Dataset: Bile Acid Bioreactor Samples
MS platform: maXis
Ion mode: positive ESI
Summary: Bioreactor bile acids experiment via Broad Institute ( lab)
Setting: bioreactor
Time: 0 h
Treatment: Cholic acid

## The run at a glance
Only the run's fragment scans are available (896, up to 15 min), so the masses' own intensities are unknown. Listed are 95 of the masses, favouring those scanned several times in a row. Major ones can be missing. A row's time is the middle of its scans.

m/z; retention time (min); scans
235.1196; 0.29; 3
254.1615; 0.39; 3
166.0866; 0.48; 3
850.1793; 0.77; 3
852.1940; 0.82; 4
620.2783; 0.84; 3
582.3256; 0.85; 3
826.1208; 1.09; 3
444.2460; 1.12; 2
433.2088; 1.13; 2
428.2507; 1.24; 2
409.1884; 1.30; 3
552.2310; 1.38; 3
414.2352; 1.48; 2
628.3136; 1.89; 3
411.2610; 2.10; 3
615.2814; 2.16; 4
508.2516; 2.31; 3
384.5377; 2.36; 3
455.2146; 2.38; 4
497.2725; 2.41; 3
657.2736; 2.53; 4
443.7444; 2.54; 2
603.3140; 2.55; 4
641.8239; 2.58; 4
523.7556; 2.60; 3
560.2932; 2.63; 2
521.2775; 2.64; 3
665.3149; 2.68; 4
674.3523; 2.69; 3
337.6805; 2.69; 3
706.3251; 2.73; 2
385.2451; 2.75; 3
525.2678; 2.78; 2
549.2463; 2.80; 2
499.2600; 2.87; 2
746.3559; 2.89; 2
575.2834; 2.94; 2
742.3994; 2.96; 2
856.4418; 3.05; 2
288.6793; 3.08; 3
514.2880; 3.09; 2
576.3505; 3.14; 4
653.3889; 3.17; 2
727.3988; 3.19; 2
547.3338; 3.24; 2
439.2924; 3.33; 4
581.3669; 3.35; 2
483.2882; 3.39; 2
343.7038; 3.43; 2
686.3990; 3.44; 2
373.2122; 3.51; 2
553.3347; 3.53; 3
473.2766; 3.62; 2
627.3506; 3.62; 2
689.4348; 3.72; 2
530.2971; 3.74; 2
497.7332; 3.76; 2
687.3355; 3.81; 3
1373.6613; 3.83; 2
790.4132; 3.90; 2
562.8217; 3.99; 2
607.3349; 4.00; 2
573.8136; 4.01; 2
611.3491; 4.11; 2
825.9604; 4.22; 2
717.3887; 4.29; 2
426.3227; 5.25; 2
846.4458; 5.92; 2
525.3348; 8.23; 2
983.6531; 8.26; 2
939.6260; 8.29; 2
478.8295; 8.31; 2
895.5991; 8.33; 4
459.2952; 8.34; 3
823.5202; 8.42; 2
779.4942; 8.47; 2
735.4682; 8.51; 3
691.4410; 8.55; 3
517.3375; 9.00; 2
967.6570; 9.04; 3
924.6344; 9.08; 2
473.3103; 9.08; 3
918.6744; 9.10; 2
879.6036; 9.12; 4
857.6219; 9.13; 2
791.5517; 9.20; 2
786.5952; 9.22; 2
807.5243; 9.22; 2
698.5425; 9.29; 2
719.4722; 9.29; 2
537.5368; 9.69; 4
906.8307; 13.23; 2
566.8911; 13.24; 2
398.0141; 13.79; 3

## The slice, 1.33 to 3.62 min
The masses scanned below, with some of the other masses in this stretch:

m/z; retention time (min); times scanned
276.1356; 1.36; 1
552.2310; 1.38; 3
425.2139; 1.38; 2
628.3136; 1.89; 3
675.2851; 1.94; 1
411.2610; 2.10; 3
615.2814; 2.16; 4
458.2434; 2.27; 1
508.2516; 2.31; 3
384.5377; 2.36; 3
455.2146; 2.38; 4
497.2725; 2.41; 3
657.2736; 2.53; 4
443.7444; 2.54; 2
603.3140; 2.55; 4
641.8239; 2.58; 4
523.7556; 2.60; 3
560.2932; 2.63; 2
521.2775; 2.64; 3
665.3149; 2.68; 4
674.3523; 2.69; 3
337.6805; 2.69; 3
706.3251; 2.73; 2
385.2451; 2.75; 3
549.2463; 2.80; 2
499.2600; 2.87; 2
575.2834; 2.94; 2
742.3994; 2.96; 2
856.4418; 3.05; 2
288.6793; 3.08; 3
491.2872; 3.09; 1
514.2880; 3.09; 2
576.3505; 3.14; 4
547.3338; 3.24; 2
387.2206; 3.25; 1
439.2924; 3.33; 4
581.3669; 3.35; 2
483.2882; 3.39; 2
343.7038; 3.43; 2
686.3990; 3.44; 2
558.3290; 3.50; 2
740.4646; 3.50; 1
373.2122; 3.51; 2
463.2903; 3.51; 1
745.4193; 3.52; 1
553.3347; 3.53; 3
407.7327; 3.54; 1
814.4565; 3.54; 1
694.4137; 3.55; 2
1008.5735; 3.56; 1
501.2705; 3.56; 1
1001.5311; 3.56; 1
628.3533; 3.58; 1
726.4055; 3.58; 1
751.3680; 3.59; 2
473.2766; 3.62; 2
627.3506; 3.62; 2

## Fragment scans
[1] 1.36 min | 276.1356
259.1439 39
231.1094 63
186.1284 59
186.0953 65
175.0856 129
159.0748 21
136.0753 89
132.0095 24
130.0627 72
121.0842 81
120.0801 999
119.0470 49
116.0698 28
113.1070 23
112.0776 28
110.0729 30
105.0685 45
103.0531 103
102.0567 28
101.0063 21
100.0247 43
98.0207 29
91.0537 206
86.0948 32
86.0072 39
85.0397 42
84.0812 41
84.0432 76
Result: Ion formula probably C14H18N3O3+. A better scan would help confirm this.
Chance of each structure for C14H17N3O3 [M+H]+:
- Cyclo(S-Phe-S-Gln), NC(=O)CCC1NC(=O)C(Cc2ccccc2)NC1=O 40%
- something else 60%
Fragment ions:
- 84.0432: C4H6NO+
- 84.0812: C5H10N+
- 85.0397: C3H5N2O+
- 91.0537: C7H7+
- 103.0531: C8H7+
- 105.0685: C8H9+
- 120.0801: C8H10N+
- 136.0753: C8H10NO+
- 175.0856: C10H11N2O+
- 186.1284: C13H16N+ (CH2N2O3 lost)
- 231.1094: C13H15N2O2+ (CH3NO lost)

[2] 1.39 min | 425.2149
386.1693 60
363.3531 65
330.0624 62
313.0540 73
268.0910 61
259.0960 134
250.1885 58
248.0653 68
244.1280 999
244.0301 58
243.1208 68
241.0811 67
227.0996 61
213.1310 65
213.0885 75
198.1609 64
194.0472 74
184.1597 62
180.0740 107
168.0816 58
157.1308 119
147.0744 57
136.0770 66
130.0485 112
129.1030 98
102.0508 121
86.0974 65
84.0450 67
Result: Fragments with one fitting formula: 147.0744 C5H11N2O3+, 86.0974 C5H12N+, 84.0450 C4H6NO+.

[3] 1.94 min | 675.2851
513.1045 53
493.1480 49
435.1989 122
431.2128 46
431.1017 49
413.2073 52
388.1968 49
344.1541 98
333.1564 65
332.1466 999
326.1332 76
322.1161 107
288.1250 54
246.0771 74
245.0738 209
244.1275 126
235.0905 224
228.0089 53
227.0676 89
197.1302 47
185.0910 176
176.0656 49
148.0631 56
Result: Ion C27H43N6O14+, likely [M+H]+ of C27H42N6O14; structure open. Class: Polypeptides. A better scan would help confirm this.
Fragment ions:
- 176.0656: C5H10N3O4+
- 185.0910: C8H13N2O3+
- 228.0089: C3H6N3O9+
- 244.1275: C10H18N3O4+

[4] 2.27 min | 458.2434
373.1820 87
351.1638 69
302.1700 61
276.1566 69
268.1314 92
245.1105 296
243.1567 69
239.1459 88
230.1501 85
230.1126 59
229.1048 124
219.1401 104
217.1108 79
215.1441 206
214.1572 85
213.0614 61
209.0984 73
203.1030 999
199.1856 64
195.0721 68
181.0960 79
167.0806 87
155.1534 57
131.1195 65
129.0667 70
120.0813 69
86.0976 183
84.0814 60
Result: Fragments with one fitting formula: 155.1534 C9H19N2+, 86.0976 C5H12N+, 84.0814 C5H10N+. Commonly read as 86.0976 (leucine or isoleucine immonium), though other structures fit.

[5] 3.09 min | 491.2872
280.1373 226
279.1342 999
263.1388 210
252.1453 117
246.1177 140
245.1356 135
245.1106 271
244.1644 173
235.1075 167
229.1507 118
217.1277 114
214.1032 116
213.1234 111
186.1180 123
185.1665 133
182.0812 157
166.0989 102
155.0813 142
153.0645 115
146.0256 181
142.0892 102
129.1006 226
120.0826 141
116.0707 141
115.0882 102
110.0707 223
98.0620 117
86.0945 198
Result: [M+H]+ of C25H38N4O6; a weak lead is tyrosyl-l-valyl-l-prolyl-l-leucine, CC(C)CC(NC(=O)C1CCCN1C(=O)C(NC(=O)C(N)Cc1ccc(O)cc1)C(C)C)C(=O)O or something close to it. Class: Carboxylic acids and derivatives. A better scan would help confirm this.
Chance of each structure for C25H38N4O6 [M+H]+:
- tyrosyl-l-valyl-l-prolyl-l-leucine, CC(C)CC(NC(=O)C1CCCN1C(=O)C(NC(=O)C(N)Cc1ccc(O)cc1)C(C)C)C(=O)O 37%
- CCC(C)C(NC(=O)C1CCCN1C(=O)C(NC(=O)C(N)Cc1ccc(O)cc1)C(C)C)C(=O)O (in silico) 7%
- something else 56%
Fragment ions:
- 86.0945: C5H12N+
- 110.0707: C5H8N3+
- 116.0707: C5H10NO2+
- 129.1006: C6H13N2O+
- 153.0645: C7H9N2O2+
- 155.0813: C7H11N2O2+
- 182.0812: C9H12NO3+
- 185.1665: C10H21N2O+
- 213.1234: C10H17N2O3+
- 214.1032: C5H16N3O6+
- 217.1277: C8H17N4O3+
- 235.1075: C12H15N2O3+
- 244.1644: C11H22N3O3+
- 245.1106: C10H17N2O5+
- 245.1356: C12H21O5+
- 252.1453: C10H22NO6+
- 263.1388: C14H19N2O3+
- 279.1342: C14H19N2O4+

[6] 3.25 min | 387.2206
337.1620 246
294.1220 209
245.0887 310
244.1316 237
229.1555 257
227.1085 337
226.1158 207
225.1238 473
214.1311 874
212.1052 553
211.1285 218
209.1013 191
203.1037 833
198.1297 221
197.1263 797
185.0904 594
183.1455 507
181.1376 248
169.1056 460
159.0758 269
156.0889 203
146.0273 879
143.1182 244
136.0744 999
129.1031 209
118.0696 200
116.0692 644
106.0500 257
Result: Fragments with one fitting formula: 116.0692 C5H10NO2+.

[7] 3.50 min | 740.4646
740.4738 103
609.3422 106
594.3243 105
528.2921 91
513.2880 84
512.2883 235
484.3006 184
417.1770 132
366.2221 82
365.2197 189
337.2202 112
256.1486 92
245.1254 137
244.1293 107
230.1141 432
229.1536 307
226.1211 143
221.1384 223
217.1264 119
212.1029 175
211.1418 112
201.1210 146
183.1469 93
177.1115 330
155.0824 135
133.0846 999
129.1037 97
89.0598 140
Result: Tentatively HO-PEG16-OH, OCCOCCOCCOCCOCCOCCOCCOCCOCCOCCOCCOCCOCCOCCOCCOCCO (C32H66O17, [M+NH4]+).
Chance of each structure for C32H66O17 [M+NH4]+:
- HO-PEG16-OH, OCCOCCOCCOCCOCCOCCOCCOCCOCCOCCOCCOCCOCCOCCOCCOCCO 58%
- something else 42%
Fragment ions:
- 89.0598: C4H9O2+
- 133.0846: C6H13O3+
- 177.1115: C8H17O4+
- 221.1384: C10H21O5+
- 226.1211: C15H16NO+
- 337.2202: C16H33O7+
- 609.3422: C29H53O13+

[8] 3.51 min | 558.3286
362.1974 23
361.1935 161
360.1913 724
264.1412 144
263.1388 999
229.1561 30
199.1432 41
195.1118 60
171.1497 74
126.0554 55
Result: [M+H]+ of C29H43N5O6; probably CC(C)C(N)C(=O)NC(C(=O)N1CCCC1C(=O)N1CCCC1C(=O)NC(Cc1ccccc1)C(=O)O)C(C)C or a near isomer. Class: Polypeptides.
Fragment ions:
- 126.0554: C6H8NO2+
- 171.1497: C9H19N2O+
- 195.1118: C10H15N2O2+
- 199.1432: C10H19N2O2+
- 263.1388: C14H19N2O3+
- 360.1913: C19H26N3O4+

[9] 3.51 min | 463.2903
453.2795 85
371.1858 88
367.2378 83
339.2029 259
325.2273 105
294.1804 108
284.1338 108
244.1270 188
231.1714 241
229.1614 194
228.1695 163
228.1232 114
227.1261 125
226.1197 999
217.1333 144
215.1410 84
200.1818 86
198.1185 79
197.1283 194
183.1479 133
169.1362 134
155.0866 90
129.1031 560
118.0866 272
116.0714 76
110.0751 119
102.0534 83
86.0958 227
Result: Fragments with one fitting formula: 118.0866 C5H12NO2+, 116.0714 C5H10NO2+, 102.0534 C4H8NO2+, 86.0958 C5H12N+. Commonly read as 86.0958 (leucine or isoleucine immonium), though other structures fit.

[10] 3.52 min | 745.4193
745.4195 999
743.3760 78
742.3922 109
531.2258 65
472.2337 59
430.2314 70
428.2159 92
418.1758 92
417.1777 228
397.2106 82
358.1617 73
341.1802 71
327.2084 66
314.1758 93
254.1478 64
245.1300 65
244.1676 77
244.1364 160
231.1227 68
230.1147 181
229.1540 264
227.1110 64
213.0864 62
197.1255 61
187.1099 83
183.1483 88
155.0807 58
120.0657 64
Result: Appears at about the same time as scan 7, and the two masses fit one molecule, C32H66O17, as [M+NH4]+ there and [M+Na]+ here. The ion is then C32H66NaO17+.

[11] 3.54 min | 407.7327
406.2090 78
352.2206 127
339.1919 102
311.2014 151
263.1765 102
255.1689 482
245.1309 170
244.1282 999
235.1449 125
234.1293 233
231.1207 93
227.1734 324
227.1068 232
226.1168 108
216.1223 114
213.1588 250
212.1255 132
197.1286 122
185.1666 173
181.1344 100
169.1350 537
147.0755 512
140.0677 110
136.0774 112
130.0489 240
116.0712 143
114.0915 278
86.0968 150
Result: Fragments with one fitting formula: 169.1350 C9H17N2O+, 116.0712 C5H10NO2+, 86.0968 C5H12N+. Commonly read as 86.0968 (leucine or isoleucine immonium), though other structures fit.

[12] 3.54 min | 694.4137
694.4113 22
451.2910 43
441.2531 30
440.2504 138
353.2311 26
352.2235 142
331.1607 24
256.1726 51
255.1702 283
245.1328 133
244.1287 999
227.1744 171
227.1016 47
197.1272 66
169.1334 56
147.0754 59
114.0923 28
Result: Ion C33H56N7O9+, likely [M+H]+ of C33H55N7O9; structure open.
Fragment ions:
- 147.0754: C5H11N2O3+
- 169.1334: C9H17N2O+
- 197.1272: C10H17N2O2+
- 227.1744: C12H23N2O2+
- 255.1702: C13H23N2O3+
- 694.4113: C33H56N7O9+ (precursor)

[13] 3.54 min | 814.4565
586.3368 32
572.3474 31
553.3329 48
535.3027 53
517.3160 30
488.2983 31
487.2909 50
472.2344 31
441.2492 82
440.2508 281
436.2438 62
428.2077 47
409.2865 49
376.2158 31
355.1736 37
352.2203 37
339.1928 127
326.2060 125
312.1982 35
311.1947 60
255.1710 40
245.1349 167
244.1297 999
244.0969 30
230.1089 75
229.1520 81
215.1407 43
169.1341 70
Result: Ion C37H64N7O13+, likely [M+H]+ of C37H63N7O13; structure open.
Fragment ions:
- 169.1341: C9H17N2O+
- 229.1520: C11H21N2O3+

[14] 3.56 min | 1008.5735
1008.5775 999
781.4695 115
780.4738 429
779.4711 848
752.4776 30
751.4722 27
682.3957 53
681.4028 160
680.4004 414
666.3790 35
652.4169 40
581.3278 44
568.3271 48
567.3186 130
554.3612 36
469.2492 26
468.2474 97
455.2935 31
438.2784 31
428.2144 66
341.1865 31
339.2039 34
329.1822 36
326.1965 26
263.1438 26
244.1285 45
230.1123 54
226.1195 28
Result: [M+H]+ of C46H77N11O14; a weak lead is CCC(C)C(NC(=O)C(CCC(=O)O)NC(=O)C(CC(C)C)NC(=O)C(CCC(N)=O)NC(=O)C1CCCN1C(=O)C(N)C(C)C)C(=O)NC(C(=O)N1CCCC1C(=O)NC(CC(N)=O)C(=O)O)C(C)C or something close to it.

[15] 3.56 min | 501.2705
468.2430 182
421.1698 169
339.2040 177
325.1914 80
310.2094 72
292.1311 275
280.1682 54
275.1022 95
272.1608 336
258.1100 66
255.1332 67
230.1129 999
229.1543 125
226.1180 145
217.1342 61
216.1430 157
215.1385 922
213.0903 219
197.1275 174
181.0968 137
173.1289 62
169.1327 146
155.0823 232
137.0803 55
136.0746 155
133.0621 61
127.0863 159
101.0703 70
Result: Fragments with one fitting formula: 101.0703 C4H9N2O+.

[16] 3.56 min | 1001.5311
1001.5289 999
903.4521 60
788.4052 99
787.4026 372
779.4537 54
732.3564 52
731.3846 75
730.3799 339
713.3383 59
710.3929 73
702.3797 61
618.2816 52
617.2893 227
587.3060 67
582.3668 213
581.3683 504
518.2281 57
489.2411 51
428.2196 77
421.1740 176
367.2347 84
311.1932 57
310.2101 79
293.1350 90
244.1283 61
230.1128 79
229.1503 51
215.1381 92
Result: [M+H]+ of C47H72N10O14; a weak lead is CC(C)CC(NC(=O)C(NC(=O)C1CCCN1C(=O)C(CCC(=O)O)NC(=O)C(CCC(N)=O)NC(=O)C(N)Cc1ccc(O)cc1)C(C)C)C(=O)NCC(=O)N1CCCC1C(=O)NC(C(=O)O)C(C)C or something close to it. A better scan would help confirm this.
Chance of each structure for C47H72N10O14 [M+H]+:
- CC(C)CC(NC(=O)C(NC(=O)C1CCCN1C(=O)C(CCC(=O)O)NC(=O)C(CCC(N)=O)NC(=O)C(N)Cc1ccc(O)cc1)C(C)C)C(=O)NCC(=O)N1CCCC1C(=O)NC(C(=O)O)C(C)C 31%
- something else 69%

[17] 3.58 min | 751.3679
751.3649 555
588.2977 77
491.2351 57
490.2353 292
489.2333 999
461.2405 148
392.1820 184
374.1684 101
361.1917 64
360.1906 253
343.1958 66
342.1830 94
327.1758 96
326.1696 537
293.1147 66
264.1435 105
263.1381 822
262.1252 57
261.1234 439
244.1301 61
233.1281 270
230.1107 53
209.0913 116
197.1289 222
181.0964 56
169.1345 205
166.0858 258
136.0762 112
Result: [M+H]+ of C38H50N6O10; probably CC(C)C(NC(=O)C1CCCN1C(=O)C(N)Cc1ccc(O)cc1)C(=O)NC(CCC(=O)O)C(=O)N1CCCC1C(=O)NC(Cc1ccccc1)C(=O)O or a near isomer. Class: Carboxylic acids and derivatives.
Fragment ions:
- 136.0762: C8H10NO+
- 166.0858: C9H12NO2+
- 169.1345: C9H17N2O+
- 181.0964: C9H13N2O2+
- 197.1289: C10H17N2O2+
- 209.0913: C10H13N2O3+
- 233.1281: C13H17N2O2+
- 261.1234: C14H17N2O3+
- 263.1381: C14H19N2O3+
- 751.3649: C38H51N6O10+ (precursor)

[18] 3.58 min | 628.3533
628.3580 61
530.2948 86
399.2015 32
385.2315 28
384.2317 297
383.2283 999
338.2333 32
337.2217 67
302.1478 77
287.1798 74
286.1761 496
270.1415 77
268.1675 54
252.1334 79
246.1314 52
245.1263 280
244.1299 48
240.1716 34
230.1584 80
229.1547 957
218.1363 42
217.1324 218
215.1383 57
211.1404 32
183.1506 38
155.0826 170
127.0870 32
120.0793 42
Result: [M+H]+ of C32H46N6O7; a weak lead is Isoleucine, L-prolyl-phenylalanyl-prolylglycyl-prolyl-, CCC(C)C(NC(=O)C1CCCN1C(=O)CNC(=O)C1CCCN1C(=O)C(Cc1ccccc1)NC(=O)C1CCCN1)C(=O)O or something close to it. Class: Polypeptides. The selected precursor is its M+1 isotope peak.

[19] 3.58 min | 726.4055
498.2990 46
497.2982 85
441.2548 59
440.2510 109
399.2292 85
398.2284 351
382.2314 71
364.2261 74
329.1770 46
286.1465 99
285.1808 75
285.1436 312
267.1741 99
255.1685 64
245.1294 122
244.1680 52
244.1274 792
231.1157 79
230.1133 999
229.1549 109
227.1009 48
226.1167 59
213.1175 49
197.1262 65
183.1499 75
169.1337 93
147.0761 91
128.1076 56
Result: Ion formula probably C33H56N7O11+.
Fragment ions:
- 128.1076: C7H14NO+
- 147.0761: C5H11N2O3+
- 169.1337: C9H17N2O+
- 183.1499: C10H19N2O+
- 213.1175: C5H17N4O5+
- 229.1549: C11H21N2O3+
- 244.1680: C16H22NO+

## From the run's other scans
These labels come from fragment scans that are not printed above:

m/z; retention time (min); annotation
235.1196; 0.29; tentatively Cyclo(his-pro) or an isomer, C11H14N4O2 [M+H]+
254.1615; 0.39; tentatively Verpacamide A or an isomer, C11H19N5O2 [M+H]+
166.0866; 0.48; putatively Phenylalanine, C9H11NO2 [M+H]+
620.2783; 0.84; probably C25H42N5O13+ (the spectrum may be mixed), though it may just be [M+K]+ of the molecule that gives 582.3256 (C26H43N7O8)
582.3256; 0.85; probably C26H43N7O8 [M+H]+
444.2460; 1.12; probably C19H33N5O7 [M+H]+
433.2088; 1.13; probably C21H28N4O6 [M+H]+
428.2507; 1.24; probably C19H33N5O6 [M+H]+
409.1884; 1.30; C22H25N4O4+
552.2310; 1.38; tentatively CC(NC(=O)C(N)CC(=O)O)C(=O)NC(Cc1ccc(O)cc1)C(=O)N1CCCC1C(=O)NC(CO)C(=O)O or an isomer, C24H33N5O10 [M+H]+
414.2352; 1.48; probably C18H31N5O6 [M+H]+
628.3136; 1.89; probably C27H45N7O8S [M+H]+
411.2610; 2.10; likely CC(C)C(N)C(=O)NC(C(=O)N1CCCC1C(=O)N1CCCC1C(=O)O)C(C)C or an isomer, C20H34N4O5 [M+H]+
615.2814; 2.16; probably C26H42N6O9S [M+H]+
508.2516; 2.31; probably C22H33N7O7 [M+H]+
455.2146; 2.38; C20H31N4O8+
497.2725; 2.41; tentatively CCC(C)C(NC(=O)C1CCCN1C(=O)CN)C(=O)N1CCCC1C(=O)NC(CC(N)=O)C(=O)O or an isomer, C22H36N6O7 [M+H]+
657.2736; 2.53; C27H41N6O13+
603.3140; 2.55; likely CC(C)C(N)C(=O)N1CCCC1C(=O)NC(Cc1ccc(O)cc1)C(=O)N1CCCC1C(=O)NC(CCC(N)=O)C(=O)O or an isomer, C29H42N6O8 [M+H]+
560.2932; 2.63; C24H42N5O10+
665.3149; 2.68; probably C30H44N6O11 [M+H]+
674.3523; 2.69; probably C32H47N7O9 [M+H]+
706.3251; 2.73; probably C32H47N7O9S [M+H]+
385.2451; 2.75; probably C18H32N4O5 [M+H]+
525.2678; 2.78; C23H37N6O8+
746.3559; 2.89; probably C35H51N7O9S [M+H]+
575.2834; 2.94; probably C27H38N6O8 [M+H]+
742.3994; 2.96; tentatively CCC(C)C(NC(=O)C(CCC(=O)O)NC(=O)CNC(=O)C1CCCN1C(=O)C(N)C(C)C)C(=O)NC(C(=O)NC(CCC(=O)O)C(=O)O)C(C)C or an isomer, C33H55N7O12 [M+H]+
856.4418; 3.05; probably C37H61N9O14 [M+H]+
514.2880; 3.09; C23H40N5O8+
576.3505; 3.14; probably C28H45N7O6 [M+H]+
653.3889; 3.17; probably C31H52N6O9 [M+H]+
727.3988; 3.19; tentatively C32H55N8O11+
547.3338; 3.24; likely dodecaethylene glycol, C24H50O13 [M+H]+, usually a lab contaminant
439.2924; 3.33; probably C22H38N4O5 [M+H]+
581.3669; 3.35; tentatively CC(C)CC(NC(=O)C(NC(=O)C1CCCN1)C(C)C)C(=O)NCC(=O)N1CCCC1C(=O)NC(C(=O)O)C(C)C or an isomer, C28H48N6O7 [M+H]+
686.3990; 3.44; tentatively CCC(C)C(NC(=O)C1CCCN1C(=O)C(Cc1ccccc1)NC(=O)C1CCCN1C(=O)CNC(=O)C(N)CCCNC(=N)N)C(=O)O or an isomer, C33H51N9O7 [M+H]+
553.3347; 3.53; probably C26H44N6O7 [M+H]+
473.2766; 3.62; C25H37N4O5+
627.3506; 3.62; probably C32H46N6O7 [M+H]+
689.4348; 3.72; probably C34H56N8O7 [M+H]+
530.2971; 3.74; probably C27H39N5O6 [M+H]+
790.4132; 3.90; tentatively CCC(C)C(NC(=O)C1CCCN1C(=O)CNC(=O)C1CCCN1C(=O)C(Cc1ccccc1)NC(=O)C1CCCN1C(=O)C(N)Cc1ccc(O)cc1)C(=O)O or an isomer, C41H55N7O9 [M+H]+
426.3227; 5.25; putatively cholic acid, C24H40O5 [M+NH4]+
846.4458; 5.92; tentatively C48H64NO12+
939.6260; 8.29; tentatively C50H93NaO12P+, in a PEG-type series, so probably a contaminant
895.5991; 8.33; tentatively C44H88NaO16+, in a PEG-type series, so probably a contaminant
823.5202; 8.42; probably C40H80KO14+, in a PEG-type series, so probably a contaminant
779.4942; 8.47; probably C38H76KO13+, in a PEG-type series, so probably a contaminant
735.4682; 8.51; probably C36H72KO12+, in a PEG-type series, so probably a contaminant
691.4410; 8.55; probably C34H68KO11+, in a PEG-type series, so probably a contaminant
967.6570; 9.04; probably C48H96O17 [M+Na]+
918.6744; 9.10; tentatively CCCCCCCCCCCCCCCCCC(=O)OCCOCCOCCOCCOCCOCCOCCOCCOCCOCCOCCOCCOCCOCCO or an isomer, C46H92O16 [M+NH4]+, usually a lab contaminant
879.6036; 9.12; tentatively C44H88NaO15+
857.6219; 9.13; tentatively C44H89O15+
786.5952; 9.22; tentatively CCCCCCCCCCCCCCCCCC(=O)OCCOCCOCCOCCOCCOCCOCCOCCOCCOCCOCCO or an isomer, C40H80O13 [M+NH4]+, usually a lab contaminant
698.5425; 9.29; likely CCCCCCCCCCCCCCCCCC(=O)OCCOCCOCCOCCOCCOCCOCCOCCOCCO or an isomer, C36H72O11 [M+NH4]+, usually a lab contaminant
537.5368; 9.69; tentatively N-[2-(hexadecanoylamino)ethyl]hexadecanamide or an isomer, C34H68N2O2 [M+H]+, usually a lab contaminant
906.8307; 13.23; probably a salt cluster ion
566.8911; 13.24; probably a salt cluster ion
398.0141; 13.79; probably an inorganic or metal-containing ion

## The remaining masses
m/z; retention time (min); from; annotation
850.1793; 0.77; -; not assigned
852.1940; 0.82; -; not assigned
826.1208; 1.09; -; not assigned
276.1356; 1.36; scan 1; tentatively C14H18N3O3+
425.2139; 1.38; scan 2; not assigned
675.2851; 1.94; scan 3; probably C27H42N6O14 [M+H]+
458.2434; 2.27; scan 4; not assigned
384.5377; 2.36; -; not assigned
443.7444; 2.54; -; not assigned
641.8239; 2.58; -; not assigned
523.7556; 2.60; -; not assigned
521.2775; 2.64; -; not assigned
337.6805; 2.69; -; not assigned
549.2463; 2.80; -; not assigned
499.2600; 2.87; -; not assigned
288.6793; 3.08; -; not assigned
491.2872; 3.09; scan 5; tentatively tyrosyl-l-valyl-l-prolyl-l-leucine or an isomer, C25H38N4O6 [M+H]+
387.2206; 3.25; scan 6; not assigned
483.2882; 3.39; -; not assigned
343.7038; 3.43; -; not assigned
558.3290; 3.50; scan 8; likely CC(C)C(N)C(=O)NC(C(=O)N1CCCC1C(=O)N1CCCC1C(=O)NC(Cc1ccccc1)C(=O)O)C(C)C or an isomer, C29H43N5O6 [M+H]+
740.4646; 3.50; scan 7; tentatively HO-PEG16-OH, C32H66O17 [M+NH4]+, usually a lab contaminant
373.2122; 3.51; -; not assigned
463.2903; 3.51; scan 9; not assigned
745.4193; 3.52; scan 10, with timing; probably [M+Na]+ of the molecule that gives 740.4646 (tentatively HO-PEG16-OH), usually a lab contaminant
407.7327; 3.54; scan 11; not assigned
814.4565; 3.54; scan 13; probably C37H63N7O13 [M+H]+
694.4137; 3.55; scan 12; probably C33H55N7O9 [M+H]+
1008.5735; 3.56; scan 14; tentatively CCC(C)C(NC(=O)C(CCC(=O)O)NC(=O)C(CC(C)C)NC(=O)C(CCC(N)=O)NC(=O)C1CCCN1C(=O)C(N)C(C)C)C(=O)NC(C(=O)N1CCCC1C(=O)NC(CC(N)=O)C(=O)O)C(C)C or an isomer, C46H77N11O14 [M+H]+
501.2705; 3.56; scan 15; not assigned
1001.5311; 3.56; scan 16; tentatively CC(C)CC(NC(=O)C(NC(=O)C1CCCN1C(=O)C(CCC(=O)O)NC(=O)C(CCC(N)=O)NC(=O)C(N)Cc1ccc(O)cc1)C(C)C)C(=O)NCC(=O)N1CCCC1C(=O)NC(C(=O)O)C(C)C or an isomer, C47H72N10O14 [M+H]+
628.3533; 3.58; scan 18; perhaps an isotope peak of C32H47N6O7+
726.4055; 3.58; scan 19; tentatively C33H56N7O11+
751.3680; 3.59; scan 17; likely CC(C)C(NC(=O)C1CCCN1C(=O)C(N)Cc1ccc(O)cc1)C(=O)NC(CCC(=O)O)C(=O)N1CCCC1C(=O)NC(Cc1ccccc1)C(=O)O or an isomer, C38H50N6O10 [M+H]+
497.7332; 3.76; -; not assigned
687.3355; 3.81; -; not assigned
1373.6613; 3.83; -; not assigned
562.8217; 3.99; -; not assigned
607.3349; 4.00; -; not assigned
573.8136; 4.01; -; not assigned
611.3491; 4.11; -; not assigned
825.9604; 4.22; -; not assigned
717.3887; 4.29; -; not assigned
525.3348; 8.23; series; probably a PEG-type polymer or detergent, one of a series 44.026 Da apart in neutral mass
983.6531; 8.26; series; probably a PEG-type polymer or detergent, one of a series 44.026 Da apart in neutral mass
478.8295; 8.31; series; probably a PEG-type polymer or detergent, one of a series 44.026 Da apart in neutral mass
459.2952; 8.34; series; probably a PEG-type polymer or detergent, one of a series 44.026 Da apart in neutral mass
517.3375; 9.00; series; probably a PEG-type polymer or detergent, one of a series 44.026 Da apart in neutral mass
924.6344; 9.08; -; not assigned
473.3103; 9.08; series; probably a PEG-type polymer or detergent, one of a series 44.026 Da apart in neutral mass
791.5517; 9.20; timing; probably [M+Na]+ of the molecule that gives 786.5952 (C40H80O13), usually a lab contaminant
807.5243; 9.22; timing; probably [M+K]+ of the molecule that gives 786.5952 (C40H80O13), usually a lab contaminant
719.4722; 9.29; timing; probably [M+K]+ of the molecule that gives 698.5425 (C36H72O11), usually a lab contaminant

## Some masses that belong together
- At 3.50 min, 2 masses probably come from one molecule, tentatively HO-PEG16-OH (C32H66O17), usually a lab contaminant: 740.4646 [M+NH4]+ and 745.4193 [M+Na]+.
- At 9.22 min, 3 masses probably come from one molecule, tentatively CCCCCCCCCCCCCCCCCC(=O)OCCOCCOCCOCCOCCOCCOCCOCCOCCOCCOCCO or an isomer (C40H80O13), usually a lab contaminant: 786.5952 [M+NH4]+, 791.5517 [M+Na]+ and 807.5243 [M+K]+.
- At 9.29 min, 2 masses probably come from one molecule, likely CCCCCCCCCCCCCCCCCC(=O)OCCOCCOCCOCCOCCOCCOCCOCCOCCO or an isomer (C36H72O11), usually a lab contaminant: 698.5425 [M+NH4]+ and 719.4722 [M+K]+.